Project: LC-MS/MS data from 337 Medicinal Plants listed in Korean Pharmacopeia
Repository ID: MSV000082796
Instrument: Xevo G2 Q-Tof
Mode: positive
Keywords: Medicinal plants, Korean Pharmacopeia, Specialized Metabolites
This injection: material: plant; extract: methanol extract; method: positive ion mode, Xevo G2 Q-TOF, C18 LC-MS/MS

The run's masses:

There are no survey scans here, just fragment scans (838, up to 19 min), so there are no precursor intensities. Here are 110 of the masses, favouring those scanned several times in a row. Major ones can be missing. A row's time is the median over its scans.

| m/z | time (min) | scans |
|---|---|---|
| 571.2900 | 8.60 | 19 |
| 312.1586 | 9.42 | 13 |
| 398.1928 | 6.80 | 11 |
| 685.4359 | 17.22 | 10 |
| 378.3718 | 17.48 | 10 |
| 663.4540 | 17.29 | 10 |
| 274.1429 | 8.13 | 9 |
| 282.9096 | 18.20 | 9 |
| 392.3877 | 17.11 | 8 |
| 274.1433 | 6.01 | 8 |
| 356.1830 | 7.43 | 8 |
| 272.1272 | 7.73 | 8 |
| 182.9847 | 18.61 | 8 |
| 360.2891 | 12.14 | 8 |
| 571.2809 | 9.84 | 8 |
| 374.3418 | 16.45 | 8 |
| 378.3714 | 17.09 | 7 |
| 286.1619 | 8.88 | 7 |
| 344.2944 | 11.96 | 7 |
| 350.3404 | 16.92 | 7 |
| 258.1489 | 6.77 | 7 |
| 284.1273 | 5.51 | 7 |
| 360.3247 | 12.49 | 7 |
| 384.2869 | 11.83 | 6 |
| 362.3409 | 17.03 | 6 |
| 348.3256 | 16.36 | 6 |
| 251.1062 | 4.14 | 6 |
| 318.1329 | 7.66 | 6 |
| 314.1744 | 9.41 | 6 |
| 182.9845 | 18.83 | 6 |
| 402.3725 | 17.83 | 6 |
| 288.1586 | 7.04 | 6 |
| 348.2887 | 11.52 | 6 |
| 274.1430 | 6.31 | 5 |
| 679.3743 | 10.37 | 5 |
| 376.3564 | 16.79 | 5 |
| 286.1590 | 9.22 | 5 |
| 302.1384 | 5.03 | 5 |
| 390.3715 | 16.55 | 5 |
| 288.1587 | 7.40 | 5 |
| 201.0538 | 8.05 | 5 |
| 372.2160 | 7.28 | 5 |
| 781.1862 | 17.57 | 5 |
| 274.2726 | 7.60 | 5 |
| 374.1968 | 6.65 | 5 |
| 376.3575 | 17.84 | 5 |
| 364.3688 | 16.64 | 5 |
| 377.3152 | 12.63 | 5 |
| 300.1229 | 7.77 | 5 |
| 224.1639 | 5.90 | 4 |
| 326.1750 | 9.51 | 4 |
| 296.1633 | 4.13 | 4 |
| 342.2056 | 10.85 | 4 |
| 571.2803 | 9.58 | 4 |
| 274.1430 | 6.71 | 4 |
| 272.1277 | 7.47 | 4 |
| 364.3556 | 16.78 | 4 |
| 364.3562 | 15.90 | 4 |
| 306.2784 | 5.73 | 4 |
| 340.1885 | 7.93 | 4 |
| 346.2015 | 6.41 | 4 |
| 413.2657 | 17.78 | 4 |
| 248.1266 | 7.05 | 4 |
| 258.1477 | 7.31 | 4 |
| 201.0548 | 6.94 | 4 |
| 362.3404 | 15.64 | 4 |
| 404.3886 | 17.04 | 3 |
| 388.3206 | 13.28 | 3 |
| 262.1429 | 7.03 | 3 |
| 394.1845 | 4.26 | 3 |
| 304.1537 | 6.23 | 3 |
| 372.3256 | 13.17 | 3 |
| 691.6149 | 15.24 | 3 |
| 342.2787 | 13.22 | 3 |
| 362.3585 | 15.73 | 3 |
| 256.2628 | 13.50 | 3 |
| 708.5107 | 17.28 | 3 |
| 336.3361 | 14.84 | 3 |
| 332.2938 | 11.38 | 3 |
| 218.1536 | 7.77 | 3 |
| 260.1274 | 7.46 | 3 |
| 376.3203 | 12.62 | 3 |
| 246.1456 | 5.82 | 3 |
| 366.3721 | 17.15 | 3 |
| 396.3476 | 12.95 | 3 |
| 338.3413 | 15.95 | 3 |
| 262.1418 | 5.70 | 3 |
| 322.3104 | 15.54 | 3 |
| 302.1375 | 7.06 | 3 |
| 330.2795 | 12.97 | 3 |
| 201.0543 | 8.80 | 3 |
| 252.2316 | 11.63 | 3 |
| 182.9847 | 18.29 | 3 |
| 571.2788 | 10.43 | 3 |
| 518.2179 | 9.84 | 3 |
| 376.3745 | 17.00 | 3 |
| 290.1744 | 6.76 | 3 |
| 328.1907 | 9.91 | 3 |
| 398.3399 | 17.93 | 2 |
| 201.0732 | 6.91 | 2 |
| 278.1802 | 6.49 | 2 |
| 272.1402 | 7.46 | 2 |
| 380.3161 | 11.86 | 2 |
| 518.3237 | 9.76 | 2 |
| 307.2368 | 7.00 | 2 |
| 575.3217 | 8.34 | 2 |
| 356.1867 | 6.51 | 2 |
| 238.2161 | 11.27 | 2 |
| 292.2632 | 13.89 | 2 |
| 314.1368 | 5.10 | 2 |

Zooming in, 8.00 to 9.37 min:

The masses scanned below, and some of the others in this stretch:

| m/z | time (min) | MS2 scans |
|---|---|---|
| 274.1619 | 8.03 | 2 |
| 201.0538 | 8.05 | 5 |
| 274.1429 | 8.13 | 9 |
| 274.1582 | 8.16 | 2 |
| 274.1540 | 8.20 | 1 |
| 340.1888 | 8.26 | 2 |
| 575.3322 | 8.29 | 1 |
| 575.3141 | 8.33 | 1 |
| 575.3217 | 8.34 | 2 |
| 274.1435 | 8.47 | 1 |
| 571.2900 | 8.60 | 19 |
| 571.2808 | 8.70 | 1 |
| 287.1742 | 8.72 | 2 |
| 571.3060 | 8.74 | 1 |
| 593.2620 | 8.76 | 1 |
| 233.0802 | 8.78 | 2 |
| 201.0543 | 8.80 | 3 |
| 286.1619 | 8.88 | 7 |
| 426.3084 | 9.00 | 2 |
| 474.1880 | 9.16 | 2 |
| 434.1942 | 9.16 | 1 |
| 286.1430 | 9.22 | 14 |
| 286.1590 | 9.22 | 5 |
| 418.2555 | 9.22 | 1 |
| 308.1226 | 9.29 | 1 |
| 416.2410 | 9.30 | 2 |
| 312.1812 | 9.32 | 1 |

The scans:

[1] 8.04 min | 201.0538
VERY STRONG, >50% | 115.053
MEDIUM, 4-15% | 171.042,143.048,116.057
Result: Ion formula C12H9O3+; adduct and structure open. (p = 1.00).
Fragment ions: m/z 115.053 C9H7+ loss of C3H2O3; m/z 143.048 C10H7O+ loss of C2H2O2; m/z 171.042 C11H7O2+ loss of CH2O

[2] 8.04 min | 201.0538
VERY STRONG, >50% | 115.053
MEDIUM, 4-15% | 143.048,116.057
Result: Ion formula C12H9O3+; adduct and structure open. (p = 1.00).
Fragment ions: m/z 115.053 C9H7+ loss of C3H2O3; m/z 143.048 C10H7O+ loss of C2H2O2

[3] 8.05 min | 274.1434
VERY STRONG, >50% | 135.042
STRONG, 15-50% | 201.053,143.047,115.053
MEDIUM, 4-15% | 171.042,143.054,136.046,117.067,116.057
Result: [M+H]+, C16H19NO3, CC(C)CNC(=O)C=CC=Cc1ccc2c(c1)OCO2, Piperlonguminine [level 2].
Fragment ions: m/z 115.053 C9H7+ loss of C7H13NO3; m/z 135.042 C8H7O2+ loss of C8H13NO; m/z 143.047 C10H7O+ loss of C6H13NO2; m/z 171.042 C11H7O2+ loss of C5H13NO; m/z 201.053 C12H9O3+ (piece *C(=O)C=CC=Cc1ccc2c(c1)OCO2)

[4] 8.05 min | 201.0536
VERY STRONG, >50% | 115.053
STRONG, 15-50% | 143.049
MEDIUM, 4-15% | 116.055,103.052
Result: Ion formula C12H9O3+; adduct and structure open. (p = 1.00). Class: Benzodioxoles.
Fragment ions: m/z 115.053 C9H7+ loss of C3H2O3; m/z 143.049 C10H7O+ loss of C2H2O2

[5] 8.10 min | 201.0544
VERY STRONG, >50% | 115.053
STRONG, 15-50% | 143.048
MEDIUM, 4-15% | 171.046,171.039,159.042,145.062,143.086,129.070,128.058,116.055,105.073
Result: Tentative composition C12H9O3+. The call may need more than this one scan. (p = 0.56).
Fragment ions: m/z 115.053 C9H7+ loss of C3H2O3; m/z 129.070 C10H9+ loss of C2O3; m/z 143.048 C10H7O+ loss of C2H2O2; m/z 159.042 C10H7O2+ loss of C2H2O

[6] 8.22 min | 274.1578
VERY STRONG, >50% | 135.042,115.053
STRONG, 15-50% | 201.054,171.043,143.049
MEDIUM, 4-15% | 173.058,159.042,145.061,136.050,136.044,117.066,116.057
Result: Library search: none. Candidate ion formulas, none certain: C12H24N3O2S+, score 0.11.

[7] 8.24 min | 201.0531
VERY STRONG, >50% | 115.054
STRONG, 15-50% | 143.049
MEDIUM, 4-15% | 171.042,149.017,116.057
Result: Ion formula C12H9O3+; adduct and structure open. (p = 1.00).
Fragment ions: m/z 115.054 C9H7+ loss of C3H2O3; m/z 143.049 C10H7O+ loss of C2H2O2; m/z 171.042 C11H7O2+ loss of CH2O

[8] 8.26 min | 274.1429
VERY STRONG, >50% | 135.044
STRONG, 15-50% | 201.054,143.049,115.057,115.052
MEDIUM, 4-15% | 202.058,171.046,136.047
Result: Ion formula C16H20NO3+; adduct and structure open. (p = 0.98). Class: Benzodioxoles. This scan alone may not settle the call.
Fragment ions: m/z 135.044 C8H7O2+ loss of C8H13NO; m/z 143.049 C10H7O+ loss of C6H13NO2; m/z 201.054 C12H9O3+ loss of C4H11N

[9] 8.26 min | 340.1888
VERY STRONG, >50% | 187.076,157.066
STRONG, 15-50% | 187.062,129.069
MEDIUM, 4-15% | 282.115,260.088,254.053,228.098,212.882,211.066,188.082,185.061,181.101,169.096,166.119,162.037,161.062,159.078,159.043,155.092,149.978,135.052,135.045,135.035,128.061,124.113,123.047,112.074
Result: Tentative composition C21H26NO3+.

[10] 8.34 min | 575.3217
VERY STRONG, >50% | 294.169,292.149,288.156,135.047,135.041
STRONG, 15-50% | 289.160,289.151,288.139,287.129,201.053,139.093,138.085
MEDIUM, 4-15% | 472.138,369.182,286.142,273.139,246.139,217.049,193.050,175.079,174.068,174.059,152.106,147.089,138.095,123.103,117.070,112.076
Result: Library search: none. No formula scored well. Fragments with one fitting formula: 117.070 C9H9+, 112.076 C6H10NO+.

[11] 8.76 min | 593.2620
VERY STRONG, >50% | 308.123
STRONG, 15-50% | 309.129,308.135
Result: [2M+Na]+ of C17H19NO3, probably Piperine, O=C(C=CC=Cc1ccc2c(c1)OCO2)N1CCCCC1. (p = 0.87). Class: Benzodioxoles. Another ion of the same compound would help confirm this.
Fragment ions: m/z 308.123 C17H19NNaO3+

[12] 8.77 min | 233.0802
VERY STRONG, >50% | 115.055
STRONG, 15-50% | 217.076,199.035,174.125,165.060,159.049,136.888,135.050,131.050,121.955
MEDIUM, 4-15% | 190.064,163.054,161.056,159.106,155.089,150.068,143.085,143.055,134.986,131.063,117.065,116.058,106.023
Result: Ion C13H13O4+, likely [M+H]+ of C13H12O4; structure open. Much of the strong signal is not assigned to this ion.

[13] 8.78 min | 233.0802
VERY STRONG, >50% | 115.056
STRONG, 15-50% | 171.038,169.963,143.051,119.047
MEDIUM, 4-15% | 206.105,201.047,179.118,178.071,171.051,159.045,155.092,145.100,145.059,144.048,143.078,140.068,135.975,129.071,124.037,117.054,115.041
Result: Tentative composition C13H13O4+. Much of the strong signal is not assigned to this ion.

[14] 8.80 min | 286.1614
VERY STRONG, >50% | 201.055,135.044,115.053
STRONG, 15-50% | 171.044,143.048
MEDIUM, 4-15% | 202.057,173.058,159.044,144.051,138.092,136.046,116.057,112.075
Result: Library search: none. No formula scored well. Fragments with one fitting formula: 115.053 C9H7+.

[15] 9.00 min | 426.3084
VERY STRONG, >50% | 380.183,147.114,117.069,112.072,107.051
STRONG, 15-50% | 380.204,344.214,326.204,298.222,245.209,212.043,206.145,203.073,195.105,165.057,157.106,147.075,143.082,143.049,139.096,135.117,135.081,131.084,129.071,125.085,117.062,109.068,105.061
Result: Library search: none. No formula scored well. Fragments with one fitting formula: 147.075 C5H11N2O3+, 135.117 C10H15+, 135.081 C9H11O+, 117.069 C9H9+.

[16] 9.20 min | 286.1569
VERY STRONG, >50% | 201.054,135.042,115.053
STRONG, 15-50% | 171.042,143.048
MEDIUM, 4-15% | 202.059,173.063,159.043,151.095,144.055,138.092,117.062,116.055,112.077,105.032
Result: Tentative composition C16H20N3O2+. (p = 0.65).
Fragment ions: m/z 115.053 C9H7+ loss of C7H13N3O2; m/z 135.042 C8H7O2+ loss of C8H13N3; m/z 143.048 C10H7O+ loss of C6H13N3O; m/z 144.055 C8H6N3+ loss of C8H14O2; m/z 159.043 C10H7O2+ loss of C6H13N3

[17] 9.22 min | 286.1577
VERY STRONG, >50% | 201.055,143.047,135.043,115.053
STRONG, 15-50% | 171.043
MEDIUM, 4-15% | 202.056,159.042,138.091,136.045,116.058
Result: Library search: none. Candidate ion formulas, none certain: C13H24N3O2S+, score 0.10.

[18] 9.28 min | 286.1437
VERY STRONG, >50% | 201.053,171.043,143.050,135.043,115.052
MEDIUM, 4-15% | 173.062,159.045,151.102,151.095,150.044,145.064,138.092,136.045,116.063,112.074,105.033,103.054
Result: [M+H]+ of C17H19NO3: Piperine, O=C(C=CC=Cc1ccc2c(c1)OCO2)N1CCCCC1. (p = 0.91). Class: Benzodioxoles.
Structure candidates for C17H19NO3 [M+H]+, most likely first: Piperine, O=C(C=CC=Cc1ccc2c(c1)OCO2)N1CCCCC1: 91%; something else: 9%
Fragment ions: m/z 103.054 C8H7+ loss of C9H13NO3; m/z 105.033 C7H5O+ loss of C10H15NO2; m/z 112.074 C6H10NO+ (piece *C(=O)N1CCCCC1); m/z 135.043 C8H7O2+ loss of C9H13NO; m/z 138.092 C8H12NO+ (piece *C=CC(=O)N1CCCCC1); m/z 145.064 C10H9O+ loss of C7H11NO2; m/z 171.043 C11H7O2+ loss of C6H13NO; m/z 201.053 C12H9O3+ (piece *C(=O)C=CC=Cc1ccc2c(c1)OCO2)

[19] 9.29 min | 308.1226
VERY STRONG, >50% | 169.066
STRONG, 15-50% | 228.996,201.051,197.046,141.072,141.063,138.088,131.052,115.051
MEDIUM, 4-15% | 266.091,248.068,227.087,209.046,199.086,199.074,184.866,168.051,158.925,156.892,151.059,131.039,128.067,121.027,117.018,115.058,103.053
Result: Ion formula C17H19NNaO3+; adduct and structure open. Another ion of the same compound would help confirm this.

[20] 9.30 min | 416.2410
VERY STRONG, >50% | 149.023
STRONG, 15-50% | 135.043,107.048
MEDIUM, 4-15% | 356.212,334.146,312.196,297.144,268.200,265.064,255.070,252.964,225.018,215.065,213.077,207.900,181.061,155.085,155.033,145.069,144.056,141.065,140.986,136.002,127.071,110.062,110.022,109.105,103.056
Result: Tentative composition C24H34NO5+. (p = 0.63).
Fragment ions: m/z 107.048 C7H7O+; m/z 110.022 C5H4NO2+; m/z 135.043 C8H7O2+; m/z 149.023 C8H5O3+; m/z 155.033 C7H7O4+; m/z 155.085 C12H11+; m/z 297.144 C19H21O3+ loss of C5H13NO2; m/z 312.196 C20H26NO2+ loss of C4H8O3

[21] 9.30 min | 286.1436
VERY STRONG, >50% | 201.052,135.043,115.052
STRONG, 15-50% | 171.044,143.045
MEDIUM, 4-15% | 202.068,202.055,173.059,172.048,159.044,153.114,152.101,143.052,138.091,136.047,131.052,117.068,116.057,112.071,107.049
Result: Ion formula C17H20NO3+; adduct and structure open. This scan alone may not settle the call. (p = 0.98).
Fragment ions: m/z 107.049 C7H7O+ loss of C10H13NO2; m/z 135.043 C8H7O2+ loss of C9H13NO; m/z 138.091 C8H12NO+ loss of C9H8O2; m/z 159.044 C10H7O2+ loss of C7H13NO; m/z 171.044 C11H7O2+ loss of C6H13NO; m/z 173.059 C11H9O2+ loss of C6H11NO; m/z 201.052 C12H9O3+ loss of C5H11N

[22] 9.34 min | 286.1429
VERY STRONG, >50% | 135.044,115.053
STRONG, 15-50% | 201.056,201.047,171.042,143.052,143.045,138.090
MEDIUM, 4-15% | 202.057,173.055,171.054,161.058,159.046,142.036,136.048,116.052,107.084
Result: Tentatively Piperine, O=C(C=CC=Cc1ccc2c(c1)OCO2)N1CCCCC1 (C17H19NO3, [M+H]+). (p = 0.57).
Structure candidates for C17H19NO3 [M+H]+, most likely first: Piperine, O=C(C=CC=Cc1ccc2c(c1)OCO2)N1CCCCC1: 57%; something else: 43%
Fragment ions: m/z 107.084 C8H11+ loss of C9H9NO3; m/z 115.053 C9H7+ loss of C8H13NO3; m/z 135.044 C8H7O2+ loss of C9H13NO; m/z 138.090 C8H12NO+ loss of C9H8O2; m/z 161.058 C10H9O2+ loss of C7H11NO; m/z 171.042 C11H7O2+ loss of C6H13NO

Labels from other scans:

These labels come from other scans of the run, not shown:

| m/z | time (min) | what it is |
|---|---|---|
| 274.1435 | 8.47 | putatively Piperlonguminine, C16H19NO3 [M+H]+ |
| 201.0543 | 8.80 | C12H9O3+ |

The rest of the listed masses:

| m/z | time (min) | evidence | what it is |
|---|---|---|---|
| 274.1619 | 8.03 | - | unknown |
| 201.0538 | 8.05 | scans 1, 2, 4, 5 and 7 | C12H9O3+ |
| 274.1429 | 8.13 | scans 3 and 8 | putatively Piperlonguminine, C16H19NO3 [M+H]+ |
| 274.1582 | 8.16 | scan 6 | unknown |
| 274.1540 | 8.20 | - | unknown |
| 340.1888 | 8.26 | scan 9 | tentatively C21H26NO3+ |
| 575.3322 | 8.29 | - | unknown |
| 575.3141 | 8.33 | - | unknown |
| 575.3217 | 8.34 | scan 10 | unknown |
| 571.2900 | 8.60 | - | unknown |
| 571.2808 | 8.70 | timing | probably [2M+H]+ of the molecule that gives 593.2620 (likely Piperine) |
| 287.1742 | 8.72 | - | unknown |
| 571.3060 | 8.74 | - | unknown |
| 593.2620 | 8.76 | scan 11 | likely Piperine, C17H19NO3 [2M+Na]+ |
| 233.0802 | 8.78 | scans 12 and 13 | probably C13H12O4 [M+H]+ (the spectrum may be mixed) |
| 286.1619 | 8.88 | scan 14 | unknown |
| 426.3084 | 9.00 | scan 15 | unknown |
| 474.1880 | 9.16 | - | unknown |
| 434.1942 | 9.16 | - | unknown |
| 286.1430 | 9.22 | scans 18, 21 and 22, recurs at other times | Piperine, C17H19NO3 [M+H]+ (perhaps background, or a peak's tail) |
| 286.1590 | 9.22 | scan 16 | tentatively C16H20N3O2+ |
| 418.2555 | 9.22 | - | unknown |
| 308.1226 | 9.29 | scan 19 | probably C17H19NNaO3+ |
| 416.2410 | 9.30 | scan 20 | tentatively C24H34NO5+ |
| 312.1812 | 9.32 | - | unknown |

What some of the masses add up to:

- At 8.76 min, 2 masses probably come from one molecule, likely Piperine (C17H19NO3): 593.2620 [2M+Na]+ and 571.2808 [2M+H]+.